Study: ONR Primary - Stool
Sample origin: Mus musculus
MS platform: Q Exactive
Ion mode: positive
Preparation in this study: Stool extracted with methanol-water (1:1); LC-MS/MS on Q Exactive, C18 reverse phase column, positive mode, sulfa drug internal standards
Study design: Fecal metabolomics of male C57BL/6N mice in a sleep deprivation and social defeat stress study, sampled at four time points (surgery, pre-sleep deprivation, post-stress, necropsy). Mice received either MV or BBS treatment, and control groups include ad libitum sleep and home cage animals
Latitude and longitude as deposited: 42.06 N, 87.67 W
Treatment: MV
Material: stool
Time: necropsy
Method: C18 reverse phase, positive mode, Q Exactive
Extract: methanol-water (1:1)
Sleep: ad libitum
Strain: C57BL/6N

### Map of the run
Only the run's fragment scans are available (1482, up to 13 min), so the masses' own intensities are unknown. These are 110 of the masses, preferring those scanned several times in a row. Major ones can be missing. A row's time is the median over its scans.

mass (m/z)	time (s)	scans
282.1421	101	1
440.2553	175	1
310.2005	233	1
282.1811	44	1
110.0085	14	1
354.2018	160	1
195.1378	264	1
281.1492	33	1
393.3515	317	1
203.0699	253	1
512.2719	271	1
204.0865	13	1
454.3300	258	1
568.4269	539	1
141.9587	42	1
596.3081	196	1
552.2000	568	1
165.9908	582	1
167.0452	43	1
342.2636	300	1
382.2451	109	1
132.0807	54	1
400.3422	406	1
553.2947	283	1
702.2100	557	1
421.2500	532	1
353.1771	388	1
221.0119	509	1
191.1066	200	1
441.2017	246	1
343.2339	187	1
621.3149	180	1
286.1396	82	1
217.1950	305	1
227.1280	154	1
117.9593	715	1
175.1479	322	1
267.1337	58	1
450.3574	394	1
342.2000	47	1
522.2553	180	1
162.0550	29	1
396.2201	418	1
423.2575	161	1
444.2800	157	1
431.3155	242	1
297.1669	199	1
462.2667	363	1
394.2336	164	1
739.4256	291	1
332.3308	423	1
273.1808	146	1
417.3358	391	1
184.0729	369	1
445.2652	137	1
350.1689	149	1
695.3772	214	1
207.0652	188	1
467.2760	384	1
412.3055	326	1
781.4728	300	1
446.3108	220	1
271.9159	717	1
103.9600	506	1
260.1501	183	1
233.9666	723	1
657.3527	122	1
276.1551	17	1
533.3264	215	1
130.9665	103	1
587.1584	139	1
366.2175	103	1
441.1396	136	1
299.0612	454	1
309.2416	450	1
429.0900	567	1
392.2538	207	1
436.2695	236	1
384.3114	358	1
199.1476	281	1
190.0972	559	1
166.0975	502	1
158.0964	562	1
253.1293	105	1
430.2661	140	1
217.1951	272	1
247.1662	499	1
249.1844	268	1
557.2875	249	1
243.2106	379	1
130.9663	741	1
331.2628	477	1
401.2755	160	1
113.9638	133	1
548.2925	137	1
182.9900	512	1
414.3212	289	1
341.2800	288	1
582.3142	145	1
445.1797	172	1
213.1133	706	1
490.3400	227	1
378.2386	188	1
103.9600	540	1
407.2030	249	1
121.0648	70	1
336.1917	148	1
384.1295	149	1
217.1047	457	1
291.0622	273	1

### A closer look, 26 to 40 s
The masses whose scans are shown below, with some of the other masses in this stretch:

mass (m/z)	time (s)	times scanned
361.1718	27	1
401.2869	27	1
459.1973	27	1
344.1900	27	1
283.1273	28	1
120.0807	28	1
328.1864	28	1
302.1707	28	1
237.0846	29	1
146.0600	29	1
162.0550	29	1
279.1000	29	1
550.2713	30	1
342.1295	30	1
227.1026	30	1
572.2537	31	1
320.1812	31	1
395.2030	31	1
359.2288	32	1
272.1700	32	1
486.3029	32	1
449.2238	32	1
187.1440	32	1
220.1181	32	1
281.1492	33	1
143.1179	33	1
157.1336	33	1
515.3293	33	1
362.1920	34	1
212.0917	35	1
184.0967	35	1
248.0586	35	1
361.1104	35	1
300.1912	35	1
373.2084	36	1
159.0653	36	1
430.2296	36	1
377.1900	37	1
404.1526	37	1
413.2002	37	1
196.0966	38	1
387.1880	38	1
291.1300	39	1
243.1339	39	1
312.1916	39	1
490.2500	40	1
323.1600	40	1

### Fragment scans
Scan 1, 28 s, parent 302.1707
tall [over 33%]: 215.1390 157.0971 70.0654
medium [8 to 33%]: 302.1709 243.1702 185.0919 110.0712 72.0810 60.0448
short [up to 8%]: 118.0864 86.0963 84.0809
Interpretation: Likely Ser-Pro-Val, CC(C)C(NC(=O)C1CCCN1C(=O)C(N)CO)C(=O)O or a close isomer (C13H23N3O5, [M+H]+).
Peak formulas, by exact mass:
  m/z 302.1709 C13H24N3O5+ precursor
  m/z 243.1702 C12H23N2O3+ loss of CHNO2
  m/z 215.1390 C10H19N2O3+ loss of C3H5NO2
  m/z 185.0919 C8H13N2O3+
  m/z 157.0971 C7H13N2O2+
  m/z 118.0864 C5H12NO2+
  m/z 110.0712 C5H8N3+
  m/z 86.0963 C5H12N+
  m/z 84.0809 C5H10N+
  m/z 72.0810 C4H10N+
  m/z 70.0654 C4H8N+
  m/z 60.0448 C2H6NO+

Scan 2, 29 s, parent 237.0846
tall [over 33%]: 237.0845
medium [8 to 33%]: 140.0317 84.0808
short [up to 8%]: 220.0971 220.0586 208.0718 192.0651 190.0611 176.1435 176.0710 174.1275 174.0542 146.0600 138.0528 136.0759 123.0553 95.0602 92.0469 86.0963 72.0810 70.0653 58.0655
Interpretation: Ion C9H14N2NaO4+, likely [M+Na]+ of C9H14N2O4; structure open.
Peak formulas, by exact mass:
  m/z 237.0845 C9H14N2NaO4+ precursor
  m/z 220.0586 C9H11NNaO4+ loss of NH3
  m/z 146.0600 C9H8NO+
  m/z 140.0317 C4H7NNaO3+ loss of C5H7NO
  m/z 138.0528 C5H9NNaO2+ loss of C4H5NO2
  m/z 136.0759 C8H10NO+
  m/z 123.0553 C6H7N2O+
  m/z 95.0602 C5H7N2+
  m/z 92.0469 C4H7NNa+
  m/z 86.0963 C5H12N+
  m/z 84.0808 C5H10N+
  m/z 72.0810 C4H10N+
  m/z 70.0653 C4H8N+
  m/z 58.0655 C3H8N+
Structure candidates for C9H14N2O4 [M+Na]+, most likely first:
  NC(=O)CCC(=O)N1CCCC1C(=O)O (in silico) (10%)
  CC(NC=O)C(=O)N1CCCC1C(=O)O (in silico) (4%)
  1-(2-acetamidoacetyl)pyrrolidine-2-carboxylic acid, CC(=O)NCC(=O)N1CCCC1C(=O)O (4%)
  something else (82%)

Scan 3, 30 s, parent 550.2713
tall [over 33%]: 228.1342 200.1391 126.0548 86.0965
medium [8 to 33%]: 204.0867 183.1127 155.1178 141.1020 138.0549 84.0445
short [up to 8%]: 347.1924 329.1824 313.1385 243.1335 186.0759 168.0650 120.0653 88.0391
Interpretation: Ion C22H40N5O11+, likely [M+H]+ of C22H39N5O11; structure open.
Peak formulas, by exact mass:
  m/z 347.1924 C14H27N4O6+
  m/z 329.1824 C14H25N4O5+
  m/z 313.1385 C14H21N2O6+
  m/z 243.1335 C11H19N2O4+
  m/z 228.1342 C10H18N3O3+
  m/z 204.0867 C8H14NO5+
  m/z 200.1391 C9H18N3O2+
  m/z 186.0759 C8H12NO4+
  m/z 183.1127 C9H15N2O2+
  m/z 168.0650 C8H10NO3+
  m/z 155.1178 C8H15N2O+
  m/z 141.1020 C7H13N2O+
  m/z 138.0549 C7H8NO2+
  m/z 126.0548 C6H8NO2+
  m/z 120.0653 C4H10NO3+
  m/z 88.0391 C3H6NO2+
  m/z 86.0965 C5H12N+
  m/z 84.0445 C4H6NO+
Structure candidates for C22H39N5O11 [M+H]+, most likely first:
  CCC(C)C(NC(=O)C(N)CC(=O)NC1OC(CO)C(O)C(O)C1NC(C)=O)C(=O)NC(C(=O)O)C(C)O (in silico) (8%)
  CCC(C)C(NC(=O)C(N)CC(N)=O)C(=O)NC(C(=O)O)C(C)OC1OC(CO)C(O)C(O)C1NC(C)=O (in silico) (3%)
  something else (89%)

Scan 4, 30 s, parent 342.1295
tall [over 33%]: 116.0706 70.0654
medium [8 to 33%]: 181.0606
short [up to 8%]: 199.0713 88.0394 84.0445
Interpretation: Ion C14H20N3O7+, likely [M+H]+ of C14H19N3O7; structure open.
Peak formulas, by exact mass:
  m/z 199.0713 C8H11N2O4+
  m/z 181.0606 C8H9N2O3+
  m/z 116.0706 C5H10NO2+
  m/z 88.0394 C3H6NO2+
  m/z 84.0445 C4H6NO+
  m/z 70.0654 C4H8N+
Structure candidates, most likely first:
  O=C(O)CC(NC(=O)C1CCC(=O)N1)C(=O)N1CCCC1C(=O)O as [M+H]+ (in silico) (21%)
  Glu-Asp-Pro, NC(CCC(=O)O)C(=O)NC(CC(=O)O)C(=O)N1CCCC1C(=O)O as [M+H-H2O]+ (3%)
  something else (76%)

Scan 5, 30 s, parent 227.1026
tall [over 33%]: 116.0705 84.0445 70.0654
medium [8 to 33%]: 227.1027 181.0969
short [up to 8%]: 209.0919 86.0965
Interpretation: C10H14N2O4, seen as [M+H]+. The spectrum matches PyroGlu-Pro, O=C1CCC(C(=O)N2CCCC2C(=O)O)N1 (MSI level 2).
Peak formulas, by exact mass:
  m/z 227.1027 C10H15N2O4+ precursor
  m/z 209.0919 C10H13N2O3+ loss of H2O
  m/z 181.0969 C9H13N2O2+ loss of CH2O2
  m/z 116.0705 C5H10NO2+
  m/z 86.0965 C5H12N+
  m/z 84.0445 C4H6NO+ from *C1CCC(=O)N1
  m/z 70.0654 C4H8N+ pyrrolinium (proline/pyrrolidine immonium)

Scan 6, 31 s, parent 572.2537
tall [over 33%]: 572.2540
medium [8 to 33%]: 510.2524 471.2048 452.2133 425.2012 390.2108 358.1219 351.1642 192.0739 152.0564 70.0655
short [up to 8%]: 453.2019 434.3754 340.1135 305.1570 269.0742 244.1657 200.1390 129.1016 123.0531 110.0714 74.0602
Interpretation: Appears at about the same time as scan 3, and together they fit one molecule, C22H39N5O11, as [M+H]+ there and [M+Na]+ here. That would make the ion C22H39N5NaO11+.
Peak formulas, by exact mass:
  m/z 572.2540 C22H39N5NaO11+ precursor
  m/z 510.2524 C21H37N5NaO8+ loss of CH2O3
  m/z 471.2048 C18H32N4NaO9+
  m/z 358.1219 C12H21N3NaO8+
  m/z 340.1135 C14H18N3O7+
  m/z 305.1570 C12H26NaO7+
  m/z 269.0742 C9H14N2NaO6+
  m/z 244.1657 C11H22N3O3+
  m/z 200.1390 C9H18N3O2+
  m/z 192.0739 C7H11N3NaO2+
  m/z 152.0564 C5H6N5O+
  m/z 129.1016 C6H13N2O+
  m/z 123.0531 C4H8N2NaO+
  m/z 110.0714 C5H8N3+
  m/z 74.0602 C3H8NO+
  m/z 70.0655 C4H8N+

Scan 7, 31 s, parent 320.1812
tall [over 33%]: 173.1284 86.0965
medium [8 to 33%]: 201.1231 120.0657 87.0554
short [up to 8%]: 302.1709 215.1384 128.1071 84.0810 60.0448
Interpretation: Ion C13H26N3O6+, likely [M+H]+ of C13H25N3O6; structure open.
Peak formulas, by exact mass:
  m/z 302.1709 C13H24N3O5+ loss of H2O
  m/z 215.1384 C10H19N2O3+
  m/z 201.1231 C9H17N2O3+
  m/z 173.1284 C8H17N2O2+
  m/z 128.1071 C7H14NO+
  m/z 120.0657 C4H10NO3+
  m/z 87.0554 C3H7N2O+
  m/z 86.0965 C5H12N+
  m/z 84.0810 C5H10N+
  m/z 60.0448 C2H6NO+

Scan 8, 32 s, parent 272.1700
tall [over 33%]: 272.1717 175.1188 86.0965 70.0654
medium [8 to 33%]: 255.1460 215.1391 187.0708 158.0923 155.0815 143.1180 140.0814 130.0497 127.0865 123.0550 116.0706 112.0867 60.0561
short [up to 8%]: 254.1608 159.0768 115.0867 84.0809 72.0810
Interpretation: Ion C11H22N5O3+, likely [M+H]+ of C11H21N5O3; structure open.
Peak formulas, by exact mass:
  m/z 272.1717 C11H22N5O3+ precursor
  m/z 255.1460 C11H19N4O3+ loss of NH3
  m/z 254.1608 C11H20N5O2+ loss of H2O
  m/z 215.1391 C10H19N2O3+ loss of CH3N3
  m/z 187.0708 C5H9N5O3+•
  m/z 175.1188 C6H15N4O2+ loss of C5H7NO
  m/z 159.0768 C6H11N2O3+
  m/z 158.0923 C6H12N3O2+
  m/z 155.0815 C7H11N2O2+
  m/z 143.1180 C7H15N2O+
  m/z 140.0814 C6H10N3O+
  m/z 130.0497 C5H8NO3+
  m/z 127.0865 C6H11N2O+
  m/z 123.0550 C6H7N2O+
  m/z 116.0706 C5H10NO2+
  m/z 115.0867 C5H11N2O+
  m/z 112.0867 C5H10N3+
  m/z 86.0965 C5H12N+
  m/z 84.0809 C5H10N+
  m/z 72.0810 C4H10N+
  m/z 70.0654 C4H8N+
Structure candidates for C11H21N5O3 [M+H]+, most likely first:
  Prolylarginine, N=C(N)NCCCC(NC(=O)C1CCCN1)C(=O)O (7%)
  NC(N)=NCCCC(N)C(=O)N1CCCC1C(=O)O (4%)
  something else (89%)

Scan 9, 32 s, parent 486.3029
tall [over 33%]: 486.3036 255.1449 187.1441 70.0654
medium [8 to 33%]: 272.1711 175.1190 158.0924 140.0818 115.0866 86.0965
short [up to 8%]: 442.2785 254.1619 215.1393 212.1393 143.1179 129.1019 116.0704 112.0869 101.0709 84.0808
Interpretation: Ion C21H40N7O6+, likely [M+H]+ of C21H39N7O6; structure open. Likely class: Polypeptides.
Peak formulas, by exact mass:
  m/z 486.3036 C21H40N7O6+ precursor
  m/z 272.1711 C11H22N5O3+
  m/z 255.1449 C11H19N4O3+
  m/z 254.1619 C11H20N5O2+
  m/z 215.1393 C10H19N2O3+
  m/z 212.1393 C10H18N3O2+
  m/z 187.1441 C9H19N2O2+
  m/z 175.1190 C6H15N4O2+
  m/z 158.0924 C6H12N3O2+
  m/z 143.1179 C7H15N2O+
  m/z 140.0818 C6H10N3O+
  m/z 129.1019 C6H13N2O+
  m/z 116.0704 C5H10NO2+
  m/z 115.0866 C5H11N2O+
  m/z 112.0869 C5H10N3+
  m/z 101.0709 C4H9N2O+
  m/z 86.0965 C5H12N+
  m/z 84.0808 C5H10N+
  m/z 70.0654 C4H8N+

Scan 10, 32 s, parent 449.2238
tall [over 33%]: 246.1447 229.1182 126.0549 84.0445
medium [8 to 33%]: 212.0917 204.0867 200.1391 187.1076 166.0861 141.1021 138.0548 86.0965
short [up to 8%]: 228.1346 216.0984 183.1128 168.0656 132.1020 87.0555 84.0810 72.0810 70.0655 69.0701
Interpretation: Ion C18H33N4O9+, likely [M+H]+ of C18H32N4O9; structure open.
Peak formulas, by exact mass:
  m/z 246.1447 C10H20N3O4+
  m/z 229.1182 C10H17N2O4+
  m/z 228.1346 C10H18N3O3+
  m/z 216.0984 C8H14N3O4+
  m/z 212.0917 C10H14NO4+
  m/z 204.0867 C8H14NO5+
  m/z 200.1391 C9H18N3O2+
  m/z 187.1076 C8H15N2O3+
  m/z 183.1128 C9H15N2O2+
  m/z 168.0656 C8H10NO3+
  m/z 166.0861 C9H12NO2+
  m/z 141.1021 C7H13N2O+
  m/z 138.0548 C7H8NO2+
  m/z 132.1020 C6H14NO2+
  m/z 126.0549 C6H8NO2+
  m/z 87.0555 C3H7N2O+
  m/z 86.0965 C5H12N+
  m/z 84.0810 C5H10N+
  m/z 84.0445 C4H6NO+
  m/z 72.0810 C4H10N+
  m/z 70.0655 C4H8N+
  m/z 69.0701 C5H9+
Structure candidates for C18H32N4O9 [M+H]+, most likely first:
  CC(=O)NC1C(NC(=O)CC(N)C(=O)NC(CC(C)C)C(=O)O)OC(CO)C(O)C1O (in silico) (10%)
  CCC(C)C(NC(=O)C(N)CC(=O)NC1OC(CO)C(O)C(O)C1NC(C)=O)C(=O)O (in silico) (3%)
  something else (87%)

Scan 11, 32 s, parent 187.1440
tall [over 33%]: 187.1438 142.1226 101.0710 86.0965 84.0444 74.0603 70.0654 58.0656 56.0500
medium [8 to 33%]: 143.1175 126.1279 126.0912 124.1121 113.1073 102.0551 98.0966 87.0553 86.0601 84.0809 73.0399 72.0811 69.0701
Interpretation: Composition C9H19N2O2+; not identified further.
Peak formulas, by exact mass:
  m/z 187.1438 C9H19N2O2+ precursor
  m/z 143.1175 C7H15N2O+ loss of C2H4O
  m/z 142.1226 C8H16NO+ loss of CH3NO
  m/z 126.1279 C8H16N+ loss of CH3NO2
  m/z 126.0912 C7H12NO+ loss of C2H7NO
  m/z 124.1121 C8H14N+ loss of CH5NO2
  m/z 113.1073 C6H13N2+ loss of C3H6O2
  m/z 102.0551 C4H8NO2+ loss of C5H11N
  m/z 101.0710 C4H9N2O+ loss of C5H10O
  m/z 98.0966 C6H12N+ loss of C3H7NO2
  m/z 87.0553 C3H7N2O+
  m/z 86.0965 C5H12N+
  m/z 86.0601 C4H8NO+
  m/z 84.0809 C5H10N+
  m/z 84.0444 C4H6NO+
  m/z 74.0603 C3H8NO+
  m/z 73.0399 C2H5N2O+
  m/z 72.0811 C4H10N+
  m/z 70.0654 C4H8N+
  m/z 69.0701 C5H9+
  m/z 58.0656 C3H8N+
  m/z 56.0500 C3H6N+

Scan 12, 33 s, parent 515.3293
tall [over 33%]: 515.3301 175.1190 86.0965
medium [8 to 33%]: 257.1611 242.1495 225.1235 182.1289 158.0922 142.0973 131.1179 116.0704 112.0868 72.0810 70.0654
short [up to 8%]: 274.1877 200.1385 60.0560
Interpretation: Ion formula probably C22H43N8O6+.
Peak formulas, by exact mass:
  m/z 515.3301 C22H43N8O6+ precursor
  m/z 274.1877 C11H24N5O3+
  m/z 257.1611 C11H21N4O3+
  m/z 242.1495 C11H20N3O3+
  m/z 225.1235 C11H17N2O3+
  m/z 200.1385 C9H18N3O2+
  m/z 182.1289 C9H16N3O+
  m/z 175.1190 C6H15N4O2+
  m/z 158.0922 C6H12N3O2+
  m/z 142.0973 C6H12N3O+
  m/z 131.1179 C6H15N2O+
  m/z 116.0704 C5H10NO2+
  m/z 112.0868 C5H10N3+
  m/z 86.0965 C5H12N+
  m/z 72.0810 C4H10N+
  m/z 70.0654 C4H8N+

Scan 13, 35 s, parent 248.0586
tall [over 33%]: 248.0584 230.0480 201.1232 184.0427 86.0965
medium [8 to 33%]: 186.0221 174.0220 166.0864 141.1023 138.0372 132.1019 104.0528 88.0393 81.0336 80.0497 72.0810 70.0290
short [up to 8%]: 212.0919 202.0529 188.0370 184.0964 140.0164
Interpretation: Ion C9H14NO5S+, likely [M+H]+ of C9H13NO5S; structure open.
Peak formulas, by exact mass:
  m/z 248.0584 C9H14NO5S+ precursor
  m/z 230.0480 C9H12NO4S+ loss of H2O
  m/z 202.0529 C8H12NO3S+ loss of CH2O2
  m/z 188.0370 C7H10NO3S+ loss of C2H4O2
  m/z 186.0221 C7H8NO3S+ loss of C2H6O2
  m/z 184.0964 C9H14NO3+ loss of O2S
  m/z 184.0427 C8H10NO2S+ loss of CH2O2 + H2O
  m/z 174.0220 C6H8NO3S+ loss of C3H6O2
  m/z 166.0864 C9H12NO2+ loss of H2O3S
  m/z 140.0164 C6H6NOS+
  m/z 138.0372 C7H8NS+
  m/z 132.1019 C6H14NO2+
  m/z 104.0528 C4H10NS+
  m/z 88.0393 C3H6NO2+
  m/z 86.0965 C5H12N+
  m/z 81.0336 C5H5O+
  m/z 80.0497 C5H6N+
  m/z 72.0810 C4H10N+
  m/z 70.0290 C3H4NO+

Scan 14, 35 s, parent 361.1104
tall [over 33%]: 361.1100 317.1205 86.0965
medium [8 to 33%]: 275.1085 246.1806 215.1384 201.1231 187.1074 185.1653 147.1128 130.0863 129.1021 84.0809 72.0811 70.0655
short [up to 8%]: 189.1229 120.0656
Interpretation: Neutral losses: CO2 to 317.1205. Small ions: 147.1128 C6H15N2O2+, 130.0863 C6H12NO2+, 129.1021 C6H13N2O+, 120.0656 C4H10NO3+, 86.0965 C5H12N+, 84.0809 C5H10N+, 72.0811 C4H10N+, 70.0655 C4H8N+. Often a marker: 84.0809 (lysine or pipecolate immonium); isomers are possible.

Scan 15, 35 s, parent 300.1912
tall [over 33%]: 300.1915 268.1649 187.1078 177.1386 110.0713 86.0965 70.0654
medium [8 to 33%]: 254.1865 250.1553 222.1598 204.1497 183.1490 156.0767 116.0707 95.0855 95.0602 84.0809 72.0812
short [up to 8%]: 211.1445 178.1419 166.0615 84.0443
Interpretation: Ion formula probably C14H26N3O4+. A better scan would help confirm this.
Peak formulas, by exact mass:
  m/z 300.1915 C14H26N3O4+ precursor
  m/z 268.1649 C13H22N3O3+ loss of CH4O
  m/z 254.1865 C13H24N3O2+ loss of CH2O2
  m/z 250.1553 C13H20N3O2+
  m/z 222.1598 C12H20N3O+ loss of C2H6O3
  m/z 211.1445 C11H19N2O2+ loss of C3H7NO2
  m/z 204.1497 C12H18N3+
  m/z 187.1078 C8H15N2O3+
  m/z 183.1490 C10H19N2O+
  m/z 177.1386 C11H17N2+
  m/z 156.0767 C6H10N3O2+
  m/z 116.0707 C5H10NO2+
  m/z 110.0713 C5H8N3+
  m/z 95.0855 C7H11+
  m/z 95.0602 C5H7N2+
  m/z 86.0965 C5H12N+
  m/z 84.0809 C5H10N+
  m/z 84.0443 C4H6NO+
  m/z 72.0812 C4H10N+
  m/z 70.0654 C4H8N+

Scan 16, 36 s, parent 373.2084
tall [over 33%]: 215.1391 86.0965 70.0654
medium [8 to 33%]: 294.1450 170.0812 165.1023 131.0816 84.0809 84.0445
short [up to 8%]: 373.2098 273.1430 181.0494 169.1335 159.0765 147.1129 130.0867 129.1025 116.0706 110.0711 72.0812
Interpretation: Ion C16H29N4O6+, likely [M+H]+ of C16H28N4O6; structure open.
Peak formulas, by exact mass:
  m/z 373.2098 C16H29N4O6+ precursor
  m/z 294.1450 C14H20N3O4+
  m/z 215.1391 C10H19N2O3+
  m/z 181.0494 C9H9O4+
  m/z 170.0812 C8H12NO3+
  m/z 169.1335 C9H17N2O+
  m/z 165.1023 C9H13N2O+
  m/z 159.0765 C6H11N2O3+
  m/z 147.1129 C6H15N2O2+
  m/z 131.0816 C5H11N2O2+
  m/z 130.0867 C6H12NO2+
  m/z 129.1025 C6H13N2O+
  m/z 116.0706 C5H10NO2+
  m/z 110.0711 C5H8N3+
  m/z 86.0965 C5H12N+
  m/z 84.0809 C5H10N+
  m/z 84.0445 C4H6NO+
  m/z 72.0812 C4H10N+
  m/z 70.0654 C4H8N+
Structure candidates for C16H28N4O6 [M+H]+, most likely first:
  CC(NC(=O)C(N)CO)C(=O)N1CCCC1C(=O)NC(C(=O)O)C(C)C (in silico) (6%)
  CC(N)C(=O)NC(CO)C(=O)N1CCCC1C(=O)NC(C(=O)O)C(C)C (in silico) (6%)
  something else (88%)

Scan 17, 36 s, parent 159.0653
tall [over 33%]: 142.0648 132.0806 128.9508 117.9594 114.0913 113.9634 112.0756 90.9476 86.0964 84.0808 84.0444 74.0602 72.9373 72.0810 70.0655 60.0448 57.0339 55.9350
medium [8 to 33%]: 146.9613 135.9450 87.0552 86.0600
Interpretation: Small ions: 87.0552 C3H7N2O+, 86.0600 C4H8NO+, 84.0444 C4H6NO+, 57.0339 C3H5O+. Often a marker: 84.0444 (glutamate or glutamine fragment); isomers are possible.

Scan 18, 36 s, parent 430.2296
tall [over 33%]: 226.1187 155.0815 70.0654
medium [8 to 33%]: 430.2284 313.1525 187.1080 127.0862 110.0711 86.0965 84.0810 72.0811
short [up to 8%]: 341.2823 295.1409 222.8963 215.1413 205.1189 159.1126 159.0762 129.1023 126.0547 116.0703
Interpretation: Ion C18H32N5O7+, likely [M+H]+ of C18H31N5O7; structure open.
Peak formulas, by exact mass:
  m/z 430.2284 C18H32N5O7+ precursor
  m/z 295.1409 C13H19N4O4+
  m/z 226.1187 C10H16N3O3+
  m/z 205.1189 C8H17N2O4+
  m/z 187.1080 C8H15N2O3+
  m/z 159.1126 C7H15N2O2+
  m/z 159.0762 C6H11N2O3+
  m/z 155.0815 C7H11N2O2+
  m/z 129.1023 C6H13N2O+
  m/z 127.0862 C6H11N2O+
  m/z 126.0547 C6H8NO2+
  m/z 116.0703 C5H10NO2+
  m/z 110.0711 C5H8N3+
  m/z 86.0965 C5H12N+
  m/z 84.0810 C5H10N+
  m/z 72.0811 C4H10N+
  m/z 70.0654 C4H8N+

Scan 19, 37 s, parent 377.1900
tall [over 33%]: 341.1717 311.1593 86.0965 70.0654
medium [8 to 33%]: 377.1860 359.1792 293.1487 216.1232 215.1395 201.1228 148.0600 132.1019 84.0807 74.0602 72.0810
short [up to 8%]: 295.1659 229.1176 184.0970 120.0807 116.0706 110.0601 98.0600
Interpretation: Small ions: 132.1019 C6H14NO2+, 120.0807 C8H10N+, 116.0706 C5H10NO2+, 110.0601 C6H8NO+, 98.0600 C5H8NO+, 86.0965 C5H12N+, 84.0807 C5H10N+, 74.0602 C3H8NO+, 72.0810 C4H10N+, 70.0654 C4H8N+. Often a marker: 86.0965 (leucine or isoleucine immonium), 70.0654 (proline immonium); isomers are possible. Tentative formulas, best first: C16H29N2O8+, score 0.42.

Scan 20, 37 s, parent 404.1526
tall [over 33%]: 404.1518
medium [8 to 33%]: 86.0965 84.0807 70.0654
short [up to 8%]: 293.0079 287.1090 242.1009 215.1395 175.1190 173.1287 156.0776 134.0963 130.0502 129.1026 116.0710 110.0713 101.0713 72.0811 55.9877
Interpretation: Ion formula probably C15H27NNaO10+. This ion alone may not settle the call.
Peak formulas, by exact mass:
  m/z 404.1518 C15H27NNaO10+ precursor
  m/z 287.1090 C11H20NaO7+
  m/z 134.0963 C9H12N+
  m/z 130.0502 C5H8NO3+
  m/z 116.0710 C5H10NO2+
  m/z 86.0965 C5H12N+
  m/z 84.0807 C5H10N+
  m/z 72.0811 C4H10N+
  m/z 70.0654 C4H8N+

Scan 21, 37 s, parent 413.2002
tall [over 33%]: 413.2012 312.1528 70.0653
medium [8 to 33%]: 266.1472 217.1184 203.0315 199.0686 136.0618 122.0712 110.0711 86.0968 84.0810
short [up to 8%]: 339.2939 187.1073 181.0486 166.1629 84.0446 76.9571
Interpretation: Composition C16H30N4NaO7+; not identified further. This ion alone may not settle the call.
Peak formulas, by exact mass:
  m/z 413.2012 C16H30N4NaO7+ precursor
  m/z 312.1528 C12H23N3NaO5+
  m/z 266.1472 C11H21N3NaO3+
  m/z 217.1184 C9H17N2O4+
  m/z 199.0686 C6H12N2NaO4+
  m/z 187.1073 C8H15N2O3+
  m/z 122.0712 C6H8N3+
  m/z 110.0711 C5H8N3+
  m/z 86.0968 C5H12N+
  m/z 84.0810 C5H10N+
  m/z 84.0446 C4H6NO+
  m/z 70.0653 C4H8N+

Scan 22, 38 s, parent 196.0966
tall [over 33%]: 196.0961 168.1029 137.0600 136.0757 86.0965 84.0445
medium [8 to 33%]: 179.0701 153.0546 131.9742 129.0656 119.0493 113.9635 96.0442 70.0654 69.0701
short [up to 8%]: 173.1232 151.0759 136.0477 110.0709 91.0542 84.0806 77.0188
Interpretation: C10H13NO3, seen as [M+H]+; assigned to Tyrosine methyl ester, COC(=O)C(N)Cc1ccc(O)cc1.
Peak formulas, by exact mass:
  m/z 196.0961 C10H14NO3+ precursor
  m/z 179.0701 C10H11O3+ loss of NH3
  m/z 168.1029 C9H14NO2+ loss of CO
  m/z 153.0546 C8H9O3+ loss of C2H5N
  m/z 151.0759 C9H11O2+ loss of CH3NO
  m/z 137.0600 C8H9O2+ loss of C2H5NO
  m/z 136.0757 C8H10NO+ tyrosine immonium
  m/z 119.0493 C8H7O+ loss of C2H7NO2
  m/z 96.0442 C5H6NO+
  m/z 91.0542 C7H7+ benzyl/tropylium
  m/z 84.0806 C5H10N+
  m/z 84.0445 C4H6NO+
  m/z 70.0654 C4H8N+
  m/z 69.0701 C5H9+
Structure candidates for C10H13NO3 [M+H]+, most likely first:
  Tyrosine methyl ester, COC(=O)C(N)Cc1ccc(O)cc1 (90%)
  something else (10%)

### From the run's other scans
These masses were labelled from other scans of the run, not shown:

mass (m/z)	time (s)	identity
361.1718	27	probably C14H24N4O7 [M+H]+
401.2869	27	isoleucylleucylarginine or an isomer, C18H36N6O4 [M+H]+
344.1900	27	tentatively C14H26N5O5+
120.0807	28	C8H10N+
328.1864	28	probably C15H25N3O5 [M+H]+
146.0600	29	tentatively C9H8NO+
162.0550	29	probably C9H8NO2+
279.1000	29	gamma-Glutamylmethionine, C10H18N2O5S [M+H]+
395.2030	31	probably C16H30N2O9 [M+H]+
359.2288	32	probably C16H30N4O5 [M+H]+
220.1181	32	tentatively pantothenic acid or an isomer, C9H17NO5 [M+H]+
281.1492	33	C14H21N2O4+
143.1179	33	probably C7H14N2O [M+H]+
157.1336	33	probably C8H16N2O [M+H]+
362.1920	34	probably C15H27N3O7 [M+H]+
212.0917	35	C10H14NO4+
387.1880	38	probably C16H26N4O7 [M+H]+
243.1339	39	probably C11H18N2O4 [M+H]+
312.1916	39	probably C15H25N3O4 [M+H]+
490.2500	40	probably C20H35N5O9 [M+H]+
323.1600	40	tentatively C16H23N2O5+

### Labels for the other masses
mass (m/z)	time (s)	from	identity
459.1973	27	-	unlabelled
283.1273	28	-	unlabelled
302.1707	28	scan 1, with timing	likely Ser-Pro-Val or an isomer, C13H23N3O5 [M+H]+, though it may just be [M+H-H2O]+ of the molecule that gives 320.1812 (C13H25N3O6)
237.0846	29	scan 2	probably C9H14N2O4 [M+Na]+
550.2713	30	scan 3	probably C22H39N5O11 [M+H]+
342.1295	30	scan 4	probably C14H19N3O7 [M+H]+
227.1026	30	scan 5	putatively PyroGlu-Pro, C10H14N2O4 [M+H]+
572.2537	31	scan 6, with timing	probably [M+Na]+ of the molecule that gives 550.2713 (C22H39N5O11)
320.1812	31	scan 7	probably C13H25N3O6 [M+H]+
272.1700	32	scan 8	probably C11H21N5O3 [M+H]+
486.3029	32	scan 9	probably C21H39N7O6 [M+H]+
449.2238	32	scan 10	probably C18H32N4O9 [M+H]+
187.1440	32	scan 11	C9H19N2O2+
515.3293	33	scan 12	tentatively C22H43N8O6+
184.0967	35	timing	probably [M+H-2H2O]+ of the molecule that gives 220.1181 (tentatively pantothenic acid or an isomer)
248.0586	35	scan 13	probably C9H13NO5S [M+H]+
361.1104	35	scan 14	unlabelled
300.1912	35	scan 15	tentatively C14H26N3O4+
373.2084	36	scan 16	probably C16H28N4O6 [M+H]+
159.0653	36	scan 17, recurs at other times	unlabelled (perhaps background, or a peak's tail)
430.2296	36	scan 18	probably C18H31N5O7 [M+H]+
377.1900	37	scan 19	unlabelled
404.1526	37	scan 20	tentatively C15H27NNaO10+
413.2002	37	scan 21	probably C16H30N4NaO7+
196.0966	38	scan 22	Tyrosine methyl ester, C10H13NO3 [M+H]+
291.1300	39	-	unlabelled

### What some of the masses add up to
- At 30 s, 2 masses probably come from one molecule, C22H39N5O11: 550.2713 [M+H]+ and 572.2537 [M+Na]+.
- At 32 s, 2 masses probably come from one molecule, tentatively pantothenic acid or an isomer (C9H17NO5): 220.1181 [M+H]+ and 184.0967 [M+H-2H2O]+.